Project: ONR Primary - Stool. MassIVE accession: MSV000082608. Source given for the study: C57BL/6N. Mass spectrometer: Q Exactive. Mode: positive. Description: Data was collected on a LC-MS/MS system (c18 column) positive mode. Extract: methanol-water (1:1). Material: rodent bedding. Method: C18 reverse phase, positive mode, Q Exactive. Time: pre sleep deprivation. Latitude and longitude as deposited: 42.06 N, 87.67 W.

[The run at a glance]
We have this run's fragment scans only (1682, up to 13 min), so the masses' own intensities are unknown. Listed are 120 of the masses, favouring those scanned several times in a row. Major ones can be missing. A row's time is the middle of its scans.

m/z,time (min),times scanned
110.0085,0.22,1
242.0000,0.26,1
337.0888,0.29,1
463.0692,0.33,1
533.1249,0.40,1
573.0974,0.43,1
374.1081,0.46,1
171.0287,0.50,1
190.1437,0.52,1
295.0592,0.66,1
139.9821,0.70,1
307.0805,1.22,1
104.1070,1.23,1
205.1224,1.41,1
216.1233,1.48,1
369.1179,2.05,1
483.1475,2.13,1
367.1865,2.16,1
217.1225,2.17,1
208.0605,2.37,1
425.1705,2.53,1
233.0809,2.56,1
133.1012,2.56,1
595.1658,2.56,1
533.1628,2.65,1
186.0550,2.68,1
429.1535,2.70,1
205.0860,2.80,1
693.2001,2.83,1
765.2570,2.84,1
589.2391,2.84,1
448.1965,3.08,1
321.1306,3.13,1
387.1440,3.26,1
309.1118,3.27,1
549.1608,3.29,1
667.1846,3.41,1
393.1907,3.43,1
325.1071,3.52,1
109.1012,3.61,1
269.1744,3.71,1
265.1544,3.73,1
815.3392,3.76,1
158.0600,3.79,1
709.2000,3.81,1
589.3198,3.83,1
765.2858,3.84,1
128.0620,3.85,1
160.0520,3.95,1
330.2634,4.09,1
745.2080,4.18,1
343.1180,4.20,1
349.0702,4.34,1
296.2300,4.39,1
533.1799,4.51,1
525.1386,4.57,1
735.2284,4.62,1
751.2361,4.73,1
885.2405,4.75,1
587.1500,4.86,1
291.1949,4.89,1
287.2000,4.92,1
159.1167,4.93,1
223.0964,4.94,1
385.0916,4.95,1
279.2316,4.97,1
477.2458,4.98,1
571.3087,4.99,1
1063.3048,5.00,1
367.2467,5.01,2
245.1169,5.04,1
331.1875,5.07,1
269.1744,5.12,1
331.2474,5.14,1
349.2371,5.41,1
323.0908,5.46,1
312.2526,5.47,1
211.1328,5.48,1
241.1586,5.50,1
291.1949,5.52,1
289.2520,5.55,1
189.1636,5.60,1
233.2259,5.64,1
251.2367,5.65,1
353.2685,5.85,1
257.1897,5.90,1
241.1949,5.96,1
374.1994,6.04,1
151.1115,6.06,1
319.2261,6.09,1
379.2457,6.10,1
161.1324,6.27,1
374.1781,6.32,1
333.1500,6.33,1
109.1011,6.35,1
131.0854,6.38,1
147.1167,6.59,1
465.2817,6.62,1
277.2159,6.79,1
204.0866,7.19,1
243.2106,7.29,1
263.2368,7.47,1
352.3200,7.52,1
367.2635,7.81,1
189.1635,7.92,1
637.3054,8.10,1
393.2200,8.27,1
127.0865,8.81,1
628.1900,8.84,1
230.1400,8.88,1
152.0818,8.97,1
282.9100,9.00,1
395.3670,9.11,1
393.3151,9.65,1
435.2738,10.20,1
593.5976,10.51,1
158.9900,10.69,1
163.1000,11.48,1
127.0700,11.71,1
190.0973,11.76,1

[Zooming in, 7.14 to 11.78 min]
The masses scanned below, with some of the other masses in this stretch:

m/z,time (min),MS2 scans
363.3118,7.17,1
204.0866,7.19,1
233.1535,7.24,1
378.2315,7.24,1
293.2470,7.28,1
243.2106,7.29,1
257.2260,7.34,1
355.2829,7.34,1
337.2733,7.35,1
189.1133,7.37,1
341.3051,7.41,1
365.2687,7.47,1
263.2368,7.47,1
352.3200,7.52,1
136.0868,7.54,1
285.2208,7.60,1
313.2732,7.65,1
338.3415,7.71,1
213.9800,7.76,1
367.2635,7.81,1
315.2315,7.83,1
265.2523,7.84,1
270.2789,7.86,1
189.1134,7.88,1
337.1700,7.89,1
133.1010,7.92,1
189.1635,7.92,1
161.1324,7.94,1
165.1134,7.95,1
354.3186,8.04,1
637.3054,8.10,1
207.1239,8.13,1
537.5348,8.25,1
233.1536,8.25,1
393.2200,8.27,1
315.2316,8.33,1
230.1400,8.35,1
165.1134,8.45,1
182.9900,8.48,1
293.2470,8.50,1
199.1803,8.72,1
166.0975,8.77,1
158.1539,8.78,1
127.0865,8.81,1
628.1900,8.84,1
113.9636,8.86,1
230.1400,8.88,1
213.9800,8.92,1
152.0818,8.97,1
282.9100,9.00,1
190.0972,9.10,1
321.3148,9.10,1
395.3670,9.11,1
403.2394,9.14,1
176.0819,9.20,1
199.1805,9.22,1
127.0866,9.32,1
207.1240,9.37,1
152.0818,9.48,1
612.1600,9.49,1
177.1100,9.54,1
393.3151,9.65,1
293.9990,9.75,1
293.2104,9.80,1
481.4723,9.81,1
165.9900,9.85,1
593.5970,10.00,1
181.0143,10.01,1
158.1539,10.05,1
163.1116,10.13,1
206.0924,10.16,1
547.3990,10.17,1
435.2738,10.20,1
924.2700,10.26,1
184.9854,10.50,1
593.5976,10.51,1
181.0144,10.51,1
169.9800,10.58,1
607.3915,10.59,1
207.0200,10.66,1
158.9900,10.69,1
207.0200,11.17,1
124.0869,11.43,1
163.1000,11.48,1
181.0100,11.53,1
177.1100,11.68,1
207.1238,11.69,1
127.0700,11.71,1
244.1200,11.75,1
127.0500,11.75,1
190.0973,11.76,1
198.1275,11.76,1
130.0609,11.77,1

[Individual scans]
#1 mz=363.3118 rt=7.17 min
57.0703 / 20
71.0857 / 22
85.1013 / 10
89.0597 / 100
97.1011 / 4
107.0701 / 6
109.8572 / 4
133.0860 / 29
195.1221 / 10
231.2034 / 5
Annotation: C20H42O5, [M+H]+: 3,6,9,12-Tetraoxatetracosan-1-ol or an isomer (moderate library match). CCCCCCCCCCCCOCCOCCOCCOCCO Branching and double-bond position are not determined by this spectrum.
Peak formulas, by exact mass:
- 57.0703: C4H9+
- 71.0857: C5H11+
- 85.1013: C6H13+
- 97.1011: C7H13+
- 107.0701: C4H11O3+
- 195.1221: C8H19O5+

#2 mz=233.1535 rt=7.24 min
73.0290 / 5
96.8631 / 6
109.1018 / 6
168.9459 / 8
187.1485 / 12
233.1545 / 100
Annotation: C15H21O2+; most likely C15H20O2 as [M+H]+. No structure assigned.
Peak formulas, by exact mass:
- 73.0290: C3H5O2+
- 109.1018: C8H13+
- 187.1485: C14H19+ (CH2O2 lost)
- 233.1545: C15H21O2+ precursor
Ranked candidates for C15H20O2 [M+H]+:
- 2-(2-propan-2-yl-2,3-dihydro-1H-inden-5-yl)propanoic acid, CC(C(=O)O)c1ccc2c(c1)CC(C(C)C)C2 (0.08)
- 3-butyl-6-phenyloxan-2-one, CCCCC1CCC(c2ccccc2)OC1=O (0.06)
- not listed (0.86)

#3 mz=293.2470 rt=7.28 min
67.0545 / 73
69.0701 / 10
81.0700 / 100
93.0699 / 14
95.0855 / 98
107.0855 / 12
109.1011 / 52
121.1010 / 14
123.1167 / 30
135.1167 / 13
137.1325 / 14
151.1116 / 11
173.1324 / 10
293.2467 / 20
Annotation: A weak lead: FA 18:3 methyl ester, C19H32O2, [M+H]+.
Peak formulas, by exact mass:
- 67.0545: C5H7+
- 69.0701: C5H9+
- 81.0700: C6H9+
- 93.0699: C7H9+
- 95.0855: C7H11+
- 107.0855: C8H11+
- 109.1011: C8H13+
- 121.1010: C9H13+
- 123.1167: C9H15+
- 135.1167: C10H15+
- 137.1325: C10H17+
- 151.1116: C10H15O+
- 293.2467: C19H33O2+ precursor

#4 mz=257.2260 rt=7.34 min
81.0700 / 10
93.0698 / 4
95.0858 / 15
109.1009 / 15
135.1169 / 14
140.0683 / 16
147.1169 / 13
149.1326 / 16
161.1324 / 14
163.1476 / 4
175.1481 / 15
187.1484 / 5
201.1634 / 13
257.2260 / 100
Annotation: Elutes with scan 3, and the two masses fit one molecule, C19H32O2, as [M+H]+ there and [M+H-2H2O]+ here. That would make the ion C19H29+.
Peak formulas, by exact mass:
- 81.0700: C6H9+
- 93.0698: C7H9+
- 95.0858: C7H11+
- 109.1009: C8H13+
- 135.1169: C10H15+
- 147.1169: C11H15+
- 149.1326: C11H17+
- 161.1324: C12H17+ (C7H12 lost)
- 163.1476: C12H19+ (C7H10 lost)
- 175.1481: C13H19+ (C6H10 lost)
- 187.1484: C14H19+ (C5H10 lost)
- 201.1634: C15H21+ (C4H8 lost)
- 257.2260: C19H29+ precursor

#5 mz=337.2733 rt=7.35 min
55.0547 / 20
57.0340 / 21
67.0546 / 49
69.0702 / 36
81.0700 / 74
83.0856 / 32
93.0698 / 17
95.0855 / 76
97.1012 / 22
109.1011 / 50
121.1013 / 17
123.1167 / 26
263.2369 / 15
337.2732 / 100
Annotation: Ion formula C21H37O3+; adduct and structure open.
Peak formulas, by exact mass:
- 55.0547: C4H7+
- 57.0340: C3H5O+
- 67.0546: C5H7+
- 69.0702: C5H9+
- 81.0700: C6H9+
- 83.0856: C6H11+
- 93.0698: C7H9+
- 95.0855: C7H11+
- 97.1012: C7H13+
- 109.1011: C8H13+
- 121.1013: C9H13+
- 123.1167: C9H15+
- 263.2369: C18H31O+ (C3H6O2 lost)
- 337.2732: C21H37O3+ precursor

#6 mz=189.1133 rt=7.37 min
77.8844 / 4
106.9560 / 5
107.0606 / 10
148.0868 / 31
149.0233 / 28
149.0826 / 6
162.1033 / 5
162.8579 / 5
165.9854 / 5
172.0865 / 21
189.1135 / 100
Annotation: Ion formula C10H13N4+; adduct and structure open.
Peak formulas, by exact mass:
- 107.0606: C6H7N2+ (C4H6N2 lost)
- 148.0868: C8H10N3+ (C2H3N lost)
- 149.0826: C7H9N4+ (C3H4 lost)
- 162.1033: C9H12N3+ (HCN lost)
- 172.0865: C10H10N3+ (NH3 lost)
- 189.1135: C10H13N4+ precursor

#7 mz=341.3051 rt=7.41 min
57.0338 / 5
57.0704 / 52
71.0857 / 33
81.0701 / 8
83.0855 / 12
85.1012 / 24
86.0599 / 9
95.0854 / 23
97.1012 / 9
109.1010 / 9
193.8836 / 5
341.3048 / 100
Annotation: Ion formula C21H41O3+; adduct and structure open. Class: Glycerolipids.
Peak formulas, by exact mass:
- 57.0338: C3H5O+
- 57.0704: C4H9+
- 71.0857: C5H11+
- 81.0701: C6H9+
- 83.0855: C6H11+
- 85.1012: C6H13+
- 95.0854: C7H11+
- 97.1012: C7H13+
- 109.1010: C8H13+
- 341.3048: C21H41O3+ precursor

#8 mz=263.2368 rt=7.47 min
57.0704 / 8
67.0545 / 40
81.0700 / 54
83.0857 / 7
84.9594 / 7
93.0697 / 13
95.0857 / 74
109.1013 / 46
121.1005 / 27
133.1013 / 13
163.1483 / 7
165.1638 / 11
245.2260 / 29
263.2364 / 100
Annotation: Ion formula C18H31O+; adduct and structure open.
Peak formulas, by exact mass:
- 57.0704: C4H9+
- 67.0545: C5H7+
- 81.0700: C6H9+
- 83.0857: C6H11+
- 93.0697: C7H9+
- 95.0857: C7H11+
- 109.1013: C8H13+
- 121.1005: C9H13+
- 133.1013: C10H13+
- 163.1483: C12H19+
- 165.1638: C12H21+ (C6H10O lost)
- 245.2260: C18H29+ (H2O lost)
- 263.2364: C18H31O+ precursor

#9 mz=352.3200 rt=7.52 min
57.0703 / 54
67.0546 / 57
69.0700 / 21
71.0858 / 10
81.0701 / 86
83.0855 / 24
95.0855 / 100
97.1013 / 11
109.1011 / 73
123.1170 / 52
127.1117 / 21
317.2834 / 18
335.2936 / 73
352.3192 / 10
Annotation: C22H42NO2+; most likely C22H38O2 as [M+NH4]+. No structure assigned. Class: Fatty Acyls.
Peak formulas, by exact mass:
- 57.0703: C4H9+
- 67.0546: C5H7+
- 69.0700: C5H9+
- 71.0858: C5H11+
- 81.0701: C6H9+
- 83.0855: C6H11+
- 95.0855: C7H11+
- 97.1013: C7H13+
- 109.1011: C8H13+
- 123.1170: C9H15+
- 127.1117: C8H15O+
- 317.2834: C22H37O+ (H2O + NH3 lost)
- 335.2936: C22H39O2+ (NH3 lost)
- 352.3192: C22H42NO2+ precursor

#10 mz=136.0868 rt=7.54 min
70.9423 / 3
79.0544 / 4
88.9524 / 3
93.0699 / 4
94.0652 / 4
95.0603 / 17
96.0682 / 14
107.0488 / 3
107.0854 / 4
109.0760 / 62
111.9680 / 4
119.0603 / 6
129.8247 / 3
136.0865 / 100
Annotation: Ion formula C7H10N3+; adduct and structure open.
Peak formulas, by exact mass:
- 79.0544: C6H7+ (CH3N3 lost)
- 94.0652: C6H8N+ (CH2N2 lost)
- 95.0603: C5H7N2+ (C2H3N lost)
- 109.0760: C6H9N2+ (HCN lost)
- 119.0603: C7H7N2+ (NH3 lost)
- 136.0865: C7H10N3+ precursor

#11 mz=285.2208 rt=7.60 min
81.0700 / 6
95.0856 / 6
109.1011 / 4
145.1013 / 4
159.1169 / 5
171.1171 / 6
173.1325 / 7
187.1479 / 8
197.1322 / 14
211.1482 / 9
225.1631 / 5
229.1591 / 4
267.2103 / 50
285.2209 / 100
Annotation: Ion formula C20H29O+; adduct and structure open.
Peak formulas, by exact mass:
- 81.0700: C6H9+
- 95.0856: C7H11+
- 109.1011: C8H13+
- 145.1013: C11H13+
- 159.1169: C12H15+
- 171.1171: C13H15+
- 173.1325: C13H17+
- 187.1479: C14H19+ (C6H10O lost)
- 197.1322: C15H17+ (C5H12O lost)
- 211.1482: C16H19+ (C4H10O lost)
- 225.1631: C17H21+ (C3H8O lost)
- 229.1591: C16H21O+ (C4H8 lost)
- 267.2103: C20H27+ (H2O lost)
- 285.2209: C20H29O+ precursor

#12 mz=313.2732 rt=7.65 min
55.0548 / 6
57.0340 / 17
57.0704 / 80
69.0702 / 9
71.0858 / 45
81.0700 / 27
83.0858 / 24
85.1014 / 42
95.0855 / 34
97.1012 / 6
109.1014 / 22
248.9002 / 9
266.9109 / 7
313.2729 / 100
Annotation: Ion formula C19H37O3+; adduct and structure open. Class: Glycerolipids.
Peak formulas, by exact mass:
- 55.0548: C4H7+
- 57.0340: C3H5O+
- 57.0704: C4H9+
- 69.0702: C5H9+
- 71.0858: C5H11+
- 81.0700: C6H9+
- 83.0858: C6H11+
- 85.1014: C6H13+
- 95.0855: C7H11+
- 97.1012: C7H13+
- 109.1014: C8H13+
- 313.2729: C19H37O3+ precursor

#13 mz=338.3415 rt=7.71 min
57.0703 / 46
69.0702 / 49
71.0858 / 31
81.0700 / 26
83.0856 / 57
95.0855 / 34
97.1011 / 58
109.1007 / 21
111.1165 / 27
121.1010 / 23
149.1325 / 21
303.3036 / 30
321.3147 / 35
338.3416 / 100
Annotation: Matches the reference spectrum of FA 22:1 amide: C22H43NO, ion [M+H]+. The chain is known only by its carbons and double bonds.
Peak formulas, by exact mass:
- 57.0703: C4H9+
- 69.0702: C5H9+
- 71.0858: C5H11+
- 81.0700: C6H9+
- 83.0856: C6H11+
- 95.0855: C7H11+
- 97.1011: C7H13+
- 109.1007: C8H13+
- 111.1165: C8H15+
- 121.1010: C9H13+
- 149.1325: C11H17+
- 303.3036: C22H39+ (H2O + NH3 lost)
- 321.3147: C22H41O+ (NH3 lost)
- 338.3416: C22H44NO+ precursor

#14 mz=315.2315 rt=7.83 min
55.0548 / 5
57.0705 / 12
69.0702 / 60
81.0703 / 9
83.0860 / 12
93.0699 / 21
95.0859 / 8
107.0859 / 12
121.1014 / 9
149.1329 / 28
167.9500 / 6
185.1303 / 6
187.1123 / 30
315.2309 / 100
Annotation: Ion formula C21H31O2+; adduct and structure open.
Peak formulas, by exact mass:
- 55.0548: C4H7+
- 57.0705: C4H9+
- 69.0702: C5H9+
- 81.0703: C6H9+
- 83.0860: C6H11+
- 93.0699: C7H9+
- 95.0859: C7H11+
- 107.0859: C8H11+
- 121.1014: C9H13+
- 149.1329: C11H17+
- 187.1123: C13H15O+
- 315.2309: C21H31O2+ precursor

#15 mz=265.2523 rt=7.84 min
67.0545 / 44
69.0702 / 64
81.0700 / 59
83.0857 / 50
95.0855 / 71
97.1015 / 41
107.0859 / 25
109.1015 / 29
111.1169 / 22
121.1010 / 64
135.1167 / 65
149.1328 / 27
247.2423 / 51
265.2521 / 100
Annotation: FA 18:1, C18H34O2, [M+H-H2O]+ (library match).
Peak formulas, by exact mass:
- 67.0545: C5H7+
- 69.0702: C5H9+
- 81.0700: C6H9+
- 83.0857: C6H11+
- 95.0855: C7H11+
- 97.1015: C7H13+
- 107.0859: C8H11+
- 109.1015: C8H13+
- 111.1169: C8H15+
- 121.1010: C9H13+
- 135.1167: C10H15+
- 149.1328: C11H17+
- 247.2423: C18H31+ (H2O lost)
- 265.2521: C18H33O+ precursor

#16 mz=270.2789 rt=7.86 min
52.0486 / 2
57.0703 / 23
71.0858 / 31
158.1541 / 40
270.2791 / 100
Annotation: C17H36NO+; most likely C17H35NO as [M+H]+. No structure assigned.
Peak formulas, by exact mass:
- 57.0703: C4H9+
- 71.0858: C5H11+
- 158.1541: C9H20NO+
- 270.2791: C17H36NO+ precursor
Ranked candidates for C17H35NO [M+H]+:
- N,N-bis(2-ethylhexyl)formamide, CCCCC(CC)CN(C=O)CC(CC)CCCC (0.28)
- N,N-dioctylformamide, CCCCCCCCN(C=O)CCCCCCCC (0.06)
- N-octylnonanamide, CCCCCCCCNC(=O)CCCCCCCC (0.04)
- not listed (0.62)

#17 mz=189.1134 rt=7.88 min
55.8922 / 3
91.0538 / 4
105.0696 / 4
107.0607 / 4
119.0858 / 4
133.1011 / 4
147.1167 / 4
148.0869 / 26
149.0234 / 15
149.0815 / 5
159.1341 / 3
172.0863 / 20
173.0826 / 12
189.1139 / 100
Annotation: Ion formula C10H13N4+; adduct and structure open.
Peak formulas, by exact mass:
- 91.0538: C7H7+ (C3H6N4 lost)
- 105.0696: C8H9+ (C2H4N4 lost)
- 107.0607: C6H7N2+ (C4H6N2 lost)
- 148.0869: C8H10N3+ (C2H3N lost)
- 149.0815: C7H9N4+ (C3H4 lost)
- 172.0863: C10H10N3+ (NH3 lost)
- 173.0826: C9H9N4+ (CH4 lost)
- 189.1139: C10H13N4+ precursor

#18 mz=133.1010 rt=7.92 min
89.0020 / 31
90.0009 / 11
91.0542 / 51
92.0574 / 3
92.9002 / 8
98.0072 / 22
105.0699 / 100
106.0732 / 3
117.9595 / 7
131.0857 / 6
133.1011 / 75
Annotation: Ion formula C10H13+; adduct and structure open.
Peak formulas, by exact mass:
- 91.0542: C7H7+ (C3H6 lost)
- 105.0699: C8H9+ (C2H4 lost)
- 133.1011: C10H13+ precursor

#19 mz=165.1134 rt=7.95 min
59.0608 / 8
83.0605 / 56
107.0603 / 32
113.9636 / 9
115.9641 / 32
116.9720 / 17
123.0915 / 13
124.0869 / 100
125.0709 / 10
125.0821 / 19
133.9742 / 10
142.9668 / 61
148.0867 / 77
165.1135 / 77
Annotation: Ion formula C8H13N4+; adduct and structure open.
Peak formulas, by exact mass:
- 59.0608: C2H7N2+
- 83.0605: C4H7N2+ (C4H6N2 lost)
- 107.0603: C6H7N2+ (C2H6N2 lost)
- 123.0915: C7H11N2+ (CH2N2 lost)
- 124.0869: C6H10N3+ (C2H3N lost)
- 125.0821: C5H9N4+ (C3H4 lost)
- 148.0867: C8H10N3+ (NH3 lost)
- 165.1135: C8H13N4+ precursor

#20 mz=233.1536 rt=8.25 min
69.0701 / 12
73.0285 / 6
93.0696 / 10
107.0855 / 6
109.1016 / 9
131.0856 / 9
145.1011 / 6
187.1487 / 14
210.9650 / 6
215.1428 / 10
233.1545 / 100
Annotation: Ion formula C15H21O2+; adduct and structure open.
Peak formulas, by exact mass:
- 69.0701: C5H9+
- 73.0285: C3H5O2+
- 93.0696: C7H9+
- 107.0855: C8H11+
- 109.1016: C8H13+
- 131.0856: C10H11+
- 145.1011: C11H13+ (C4H8O2 lost)
- 187.1487: C14H19+ (CH2O2 lost)
- 215.1428: C15H19O+ (H2O lost)
- 233.1545: C15H21O2+ precursor

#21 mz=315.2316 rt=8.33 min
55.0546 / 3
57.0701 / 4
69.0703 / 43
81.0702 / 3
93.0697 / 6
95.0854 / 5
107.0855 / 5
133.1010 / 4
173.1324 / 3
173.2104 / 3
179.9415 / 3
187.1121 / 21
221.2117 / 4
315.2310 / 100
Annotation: Ion formula C21H31O2+; adduct and structure open.
Peak formulas, by exact mass:
- 55.0546: C4H7+
- 57.0701: C4H9+
- 69.0703: C5H9+
- 81.0702: C6H9+
- 93.0697: C7H9+
- 95.0854: C7H11+
- 107.0855: C8H11+
- 133.1010: C10H13+
- 173.1324: C13H17+
- 187.1121: C13H15O+
- 315.2310: C21H31O2+ precursor

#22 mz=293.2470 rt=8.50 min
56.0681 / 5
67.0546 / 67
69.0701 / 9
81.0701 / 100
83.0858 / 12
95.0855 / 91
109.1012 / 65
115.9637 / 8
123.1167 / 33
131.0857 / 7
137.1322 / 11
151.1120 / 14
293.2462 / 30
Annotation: Ion formula C19H33O2+; adduct and structure open. Class: Fatty Acyls.
Peak formulas, by exact mass:
- 67.0546: C5H7+
- 69.0701: C5H9+
- 81.0701: C6H9+
- 83.0858: C6H11+
- 95.0855: C7H11+
- 109.1012: C8H13+
- 123.1167: C9H15+
- 131.0857: C10H11+
- 137.1322: C10H17+
- 151.1120: C10H15O+
- 293.2462: C19H33O2+ precursor

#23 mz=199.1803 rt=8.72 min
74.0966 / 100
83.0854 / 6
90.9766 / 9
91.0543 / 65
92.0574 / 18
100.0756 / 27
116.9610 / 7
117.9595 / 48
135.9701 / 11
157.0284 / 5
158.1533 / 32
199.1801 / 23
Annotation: Ion formula C11H23N2O+; adduct and structure open. Class: Organic carbonic acids and derivatives.
Peak formulas, by exact mass:
- 74.0966: C4H12N+
- 83.0854: C6H11+
- 91.0543: C7H7+
- 100.0756: C5H10NO+ (C6H13N lost)
- 158.1533: C9H20NO+ (C2H3N lost)
- 199.1801: C11H23N2O+ precursor

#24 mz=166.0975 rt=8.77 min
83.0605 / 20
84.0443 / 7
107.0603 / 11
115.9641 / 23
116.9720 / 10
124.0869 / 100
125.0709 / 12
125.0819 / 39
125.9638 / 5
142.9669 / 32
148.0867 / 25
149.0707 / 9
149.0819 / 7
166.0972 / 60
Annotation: C8H12N3O+; most likely C8H11N3O as [M+H]+. No structure assigned.
Peak formulas, by exact mass:
- 83.0605: C4H7N2+ (C4H5NO lost)
- 84.0443: C4H6NO+ (C4H6N2 lost)
- 107.0603: C6H7N2+ (C2H5NO lost)
- 124.0869: C6H10N3+ (C2H2O lost)
- 125.0709: C6H9N2O+ (C2H3N lost)
- 148.0867: C8H10N3+ (H2O lost)
- 149.0707: C8H9N2O+ (NH3 lost)
- 166.0972: C8H12N3O+ precursor

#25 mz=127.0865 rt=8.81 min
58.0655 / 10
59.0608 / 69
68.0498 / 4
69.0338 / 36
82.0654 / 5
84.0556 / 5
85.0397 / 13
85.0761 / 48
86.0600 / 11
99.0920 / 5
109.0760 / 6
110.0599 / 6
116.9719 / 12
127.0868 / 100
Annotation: Ion formula C6H11N2O+; adduct and structure open.
Peak formulas, by exact mass:
- 58.0655: C3H8N+ (C3H3NO lost)
- 59.0608: C2H7N2+ (C4H4O lost)
- 68.0498: C4H6N+ (C2H5NO lost)
- 69.0338: C4H5O+ (C2H6N2 lost)
- 82.0654: C5H8N+ (CH3NO lost)
- 85.0397: C3H5N2O+ (C3H6 lost)
- 85.0761: C4H9N2+ (C2H2O lost)
- 86.0600: C4H8NO+ (C2H3N lost)
- 99.0920: C5H11N2+ (CO lost)
- 109.0760: C6H9N2+ (H2O lost)
- 110.0599: C6H8NO+ (NH3 lost)
- 127.0868: C6H11N2O+ precursor

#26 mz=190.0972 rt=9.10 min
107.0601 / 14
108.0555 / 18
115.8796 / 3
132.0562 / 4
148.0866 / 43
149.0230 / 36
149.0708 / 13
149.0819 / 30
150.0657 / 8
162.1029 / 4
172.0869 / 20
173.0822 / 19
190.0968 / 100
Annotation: Ion formula C10H12N3O+; adduct and structure open.
Peak formulas, by exact mass:
- 107.0601: C6H7N2+ (C4H5NO lost)
- 108.0555: C5H6N3+ (C5H6O lost)
- 132.0562: C7H6N3+ (C3H6O lost)
- 148.0866: C8H10N3+ (C2H2O lost)
- 149.0708: C8H9N2O+ (C2H3N lost)
- 150.0657: C7H8N3O+ (C3H4 lost)
- 162.1029: C9H12N3+ (CO lost)
- 172.0869: C10H10N3+ (H2O lost)
- 190.0968: C10H12N3O+ precursor

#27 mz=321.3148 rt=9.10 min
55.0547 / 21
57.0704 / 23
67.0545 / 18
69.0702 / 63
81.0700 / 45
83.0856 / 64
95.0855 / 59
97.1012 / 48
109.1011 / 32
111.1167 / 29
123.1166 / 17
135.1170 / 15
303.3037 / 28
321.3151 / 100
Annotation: Ion formula C22H41O+; adduct and structure open. Class: Fatty Acyls.
Peak formulas, by exact mass:
- 55.0547: C4H7+
- 57.0704: C4H9+
- 67.0545: C5H7+
- 69.0702: C5H9+
- 81.0700: C6H9+
- 83.0856: C6H11+
- 95.0855: C7H11+
- 97.1012: C7H13+
- 109.1011: C8H13+
- 111.1167: C8H15+
- 123.1166: C9H15+
- 135.1170: C10H15+
- 303.3037: C22H39+ (H2O lost)
- 321.3151: C22H41O+ precursor

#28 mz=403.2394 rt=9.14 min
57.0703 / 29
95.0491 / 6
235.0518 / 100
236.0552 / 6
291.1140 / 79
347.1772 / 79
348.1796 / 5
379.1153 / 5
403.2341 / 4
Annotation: C24H36O3P+; most likely C24H35O3P as [M+H]+. No structure assigned. Class: Benzene and substituted derivatives.
Peak formulas, by exact mass:
- 57.0703: C4H9+
- 235.0518: C12H12O3P+
- 291.1140: C16H20O3P+
- 347.1772: C20H28O3P+ (C4H8 lost)
Ranked candidates for C24H35O3P [M+H]+:
- CC(C)(C)c1ccc(OP(O)Oc2ccc(C(C)(C)C)cc2C(C)(C)C)cc1 (0.12)
- CC(C)(C)c1ccc(OP(O)Oc2ccccc2C(C)(C)C)c(C(C)(C)C)c1 (0.09)
- CCCCOP(Oc1ccc(C(C)(C)C)cc1)Oc1ccc(C(C)(C)C)cc1 (in silico) (0.04)
- not listed (0.75)

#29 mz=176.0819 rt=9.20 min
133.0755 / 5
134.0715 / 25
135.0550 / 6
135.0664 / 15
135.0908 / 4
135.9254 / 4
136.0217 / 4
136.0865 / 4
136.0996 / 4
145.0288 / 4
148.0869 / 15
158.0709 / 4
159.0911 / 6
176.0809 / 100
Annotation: Ion formula C9H10N3O+; adduct and structure open.
Peak formulas, by exact mass:
- 133.0755: C8H9N2+ (HNCO lost)
- 134.0715: C7H8N3+ (C2H2O lost)
- 135.0550: C7H7N2O+ (C2H3N lost)
- 148.0869: C8H10N3+ (CO lost)
- 158.0709: C9H8N3+ (H2O lost)
- 176.0809: C9H10N3O+ precursor

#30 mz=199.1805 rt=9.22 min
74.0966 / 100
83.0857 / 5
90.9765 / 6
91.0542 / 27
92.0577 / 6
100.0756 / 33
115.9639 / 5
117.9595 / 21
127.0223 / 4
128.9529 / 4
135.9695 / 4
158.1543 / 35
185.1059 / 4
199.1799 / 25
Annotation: Ion formula C11H23N2O+; adduct and structure open. Class: Organic carbonic acids and derivatives.
Peak formulas, by exact mass:
- 74.0966: C4H12N+
- 83.0857: C6H11+
- 91.0542: C7H7+
- 100.0756: C5H10NO+ (C6H13N lost)
- 158.1543: C9H20NO+ (C2H3N lost)
- 199.1799: C11H23N2O+ precursor

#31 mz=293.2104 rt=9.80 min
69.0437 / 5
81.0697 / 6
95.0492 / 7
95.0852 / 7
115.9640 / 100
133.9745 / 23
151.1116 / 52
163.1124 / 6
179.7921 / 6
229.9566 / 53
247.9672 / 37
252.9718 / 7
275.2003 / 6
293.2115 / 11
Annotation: Low-mass fragments fit 163.1124 C11H15O+, 151.1116 C10H15O+, 95.0852 C7H11+, 95.0492 C6H7O+, 81.0697 C6H9+.

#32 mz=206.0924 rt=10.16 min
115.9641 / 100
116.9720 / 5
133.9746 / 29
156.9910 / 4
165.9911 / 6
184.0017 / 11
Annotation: Tentative composition C10H12N3O2+. Much of the strong signal is not assigned to this ion.

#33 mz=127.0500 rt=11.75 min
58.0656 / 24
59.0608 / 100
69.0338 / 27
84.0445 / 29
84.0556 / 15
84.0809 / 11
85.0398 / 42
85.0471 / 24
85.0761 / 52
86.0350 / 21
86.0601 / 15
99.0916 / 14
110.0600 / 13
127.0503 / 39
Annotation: C5H7N2O2+; most likely C5H6N2O2 as [M+H]+. No structure assigned.
Peak formulas, by exact mass:
- 69.0338: C4H5O+ (CH2N2O lost)
- 84.0445: C4H6NO+ (HNCO lost)
- 85.0398: C3H5N2O+ (C2H2O lost)
- 127.0503: C5H7N2O2+ precursor
Ranked candidates for C5H6N2O2 [M+H]+:
- 4-hydroxy-2-methyl-1H-pyrimidin-6-one, Cc1nc(O)cc(=O)[nH]1 (0.13)
- 6-methyl-1H-pyrimidine-2,4-dione, Cc1cc(=O)[nH]c(=O)[nH]1 (0.03)
- not listed (0.84)

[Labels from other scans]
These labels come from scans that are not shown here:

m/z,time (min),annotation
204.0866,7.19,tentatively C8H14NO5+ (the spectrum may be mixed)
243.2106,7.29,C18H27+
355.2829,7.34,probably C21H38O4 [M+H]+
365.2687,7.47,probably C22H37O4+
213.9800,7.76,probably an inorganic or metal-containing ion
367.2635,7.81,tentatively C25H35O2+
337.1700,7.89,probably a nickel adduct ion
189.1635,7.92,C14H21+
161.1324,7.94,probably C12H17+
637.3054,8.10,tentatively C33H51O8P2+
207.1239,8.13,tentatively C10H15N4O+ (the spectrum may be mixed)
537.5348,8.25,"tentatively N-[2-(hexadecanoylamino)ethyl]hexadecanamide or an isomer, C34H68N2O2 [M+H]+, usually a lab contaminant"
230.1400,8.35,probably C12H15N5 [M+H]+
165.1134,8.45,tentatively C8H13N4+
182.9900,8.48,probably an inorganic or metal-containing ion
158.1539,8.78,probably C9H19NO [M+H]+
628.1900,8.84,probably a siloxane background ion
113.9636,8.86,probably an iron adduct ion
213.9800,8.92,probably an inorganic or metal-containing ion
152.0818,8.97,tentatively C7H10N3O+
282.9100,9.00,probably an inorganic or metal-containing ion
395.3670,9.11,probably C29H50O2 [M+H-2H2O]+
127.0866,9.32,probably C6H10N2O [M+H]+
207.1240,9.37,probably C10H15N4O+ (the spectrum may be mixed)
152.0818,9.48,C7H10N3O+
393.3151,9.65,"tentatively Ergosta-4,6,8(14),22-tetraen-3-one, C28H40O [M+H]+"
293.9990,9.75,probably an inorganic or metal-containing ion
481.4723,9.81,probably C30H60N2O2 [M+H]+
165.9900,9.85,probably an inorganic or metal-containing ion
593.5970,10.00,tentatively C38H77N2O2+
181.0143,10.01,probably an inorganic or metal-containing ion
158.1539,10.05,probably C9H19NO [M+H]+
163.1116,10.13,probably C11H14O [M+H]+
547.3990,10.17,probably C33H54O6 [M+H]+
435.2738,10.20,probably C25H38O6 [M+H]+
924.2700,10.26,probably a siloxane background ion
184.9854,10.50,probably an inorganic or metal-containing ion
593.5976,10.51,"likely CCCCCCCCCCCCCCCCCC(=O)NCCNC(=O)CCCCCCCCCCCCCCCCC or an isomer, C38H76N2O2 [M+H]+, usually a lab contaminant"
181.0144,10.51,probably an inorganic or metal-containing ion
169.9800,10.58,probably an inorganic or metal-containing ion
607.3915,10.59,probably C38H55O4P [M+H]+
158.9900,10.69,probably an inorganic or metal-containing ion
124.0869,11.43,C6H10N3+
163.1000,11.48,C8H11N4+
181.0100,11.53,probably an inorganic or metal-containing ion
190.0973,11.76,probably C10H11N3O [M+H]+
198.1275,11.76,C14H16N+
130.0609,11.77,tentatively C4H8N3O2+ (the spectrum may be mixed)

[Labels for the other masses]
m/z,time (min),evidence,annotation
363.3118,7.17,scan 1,"tentatively 3,6,9,12-Tetraoxatetracosan-1-ol or an isomer, C20H42O5 [M+H]+, usually a lab contaminant"
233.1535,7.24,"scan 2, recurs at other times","probably C15H20O2 [M+H]+ (perhaps background, or a peak's tail)"
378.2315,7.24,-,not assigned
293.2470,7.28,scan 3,"tentatively FA 18:3 methyl ester, C19H32O2 [M+H]+"
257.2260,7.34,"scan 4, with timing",probably [M+H-2H2O]+ of the molecule that gives 293.2470 (tentatively FA 18:3 methyl ester)
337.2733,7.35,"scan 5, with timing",probably [M+H-H2O]+ of the molecule that gives 355.2829 (C21H38O4)
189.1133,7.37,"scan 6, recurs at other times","C10H13N4+ (perhaps background, or a peak's tail)"
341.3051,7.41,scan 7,C21H41O3+
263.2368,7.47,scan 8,C18H31O+
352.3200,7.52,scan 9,probably C22H38O2 [M+NH4]+
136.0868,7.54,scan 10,C7H10N3+
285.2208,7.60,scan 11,C20H29O+
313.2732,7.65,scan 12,C19H37O3+
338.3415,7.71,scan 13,"putatively FA 22:1 amide, C22H43NO [M+H]+, usually a lab contaminant"
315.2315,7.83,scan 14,C21H31O2+
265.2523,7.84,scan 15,"putatively FA 18:1, C18H34O2 [M+H-H2O]+"
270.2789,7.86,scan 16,probably C17H35NO [M+H]+
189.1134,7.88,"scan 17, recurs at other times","C10H13N4+ (perhaps background, or a peak's tail)"
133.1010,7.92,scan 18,C10H13+
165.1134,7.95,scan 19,C8H13N4+
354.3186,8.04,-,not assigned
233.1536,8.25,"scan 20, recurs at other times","C15H21O2+ (perhaps background, or a peak's tail)"
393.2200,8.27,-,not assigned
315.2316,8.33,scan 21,C21H31O2+
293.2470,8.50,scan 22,C19H33O2+
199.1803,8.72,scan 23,C11H23N2O+
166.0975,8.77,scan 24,probably C8H11N3O [M+H]+
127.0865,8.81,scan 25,C6H11N2O+
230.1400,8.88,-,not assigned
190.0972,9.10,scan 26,C10H12N3O+
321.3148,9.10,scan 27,C22H41O+
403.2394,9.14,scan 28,probably C24H35O3P [M+H]+
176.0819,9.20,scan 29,C9H10N3O+
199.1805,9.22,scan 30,C11H23N2O+
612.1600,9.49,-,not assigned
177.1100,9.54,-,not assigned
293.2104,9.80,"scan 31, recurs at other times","not assigned (perhaps background, or a peak's tail)"
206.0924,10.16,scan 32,tentatively C10H12N3O2+ (the spectrum may be mixed)
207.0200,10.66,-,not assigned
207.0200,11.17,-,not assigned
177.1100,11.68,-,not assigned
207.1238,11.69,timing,probably [M+NH4]+ of the molecule that gives 190.0973 (C10H11N3O)
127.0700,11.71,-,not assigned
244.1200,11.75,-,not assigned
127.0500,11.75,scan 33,probably C5H6N2O2 [M+H]+

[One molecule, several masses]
- At 7.28 min, 2 masses probably come from one molecule, tentatively FA 18:3 methyl ester (C19H32O2): 293.2470 [M+H]+ and 257.2260 [M+H-2H2O]+.
- At 7.34 min, 2 masses probably come from one molecule, C21H38O4: 355.2829 [M+H]+ and 337.2733 [M+H-H2O]+.
- At 11.76 min, 2 masses probably come from one molecule, C10H11N3O: 190.0973 [M+H]+ and 207.1238 [M+NH4]+.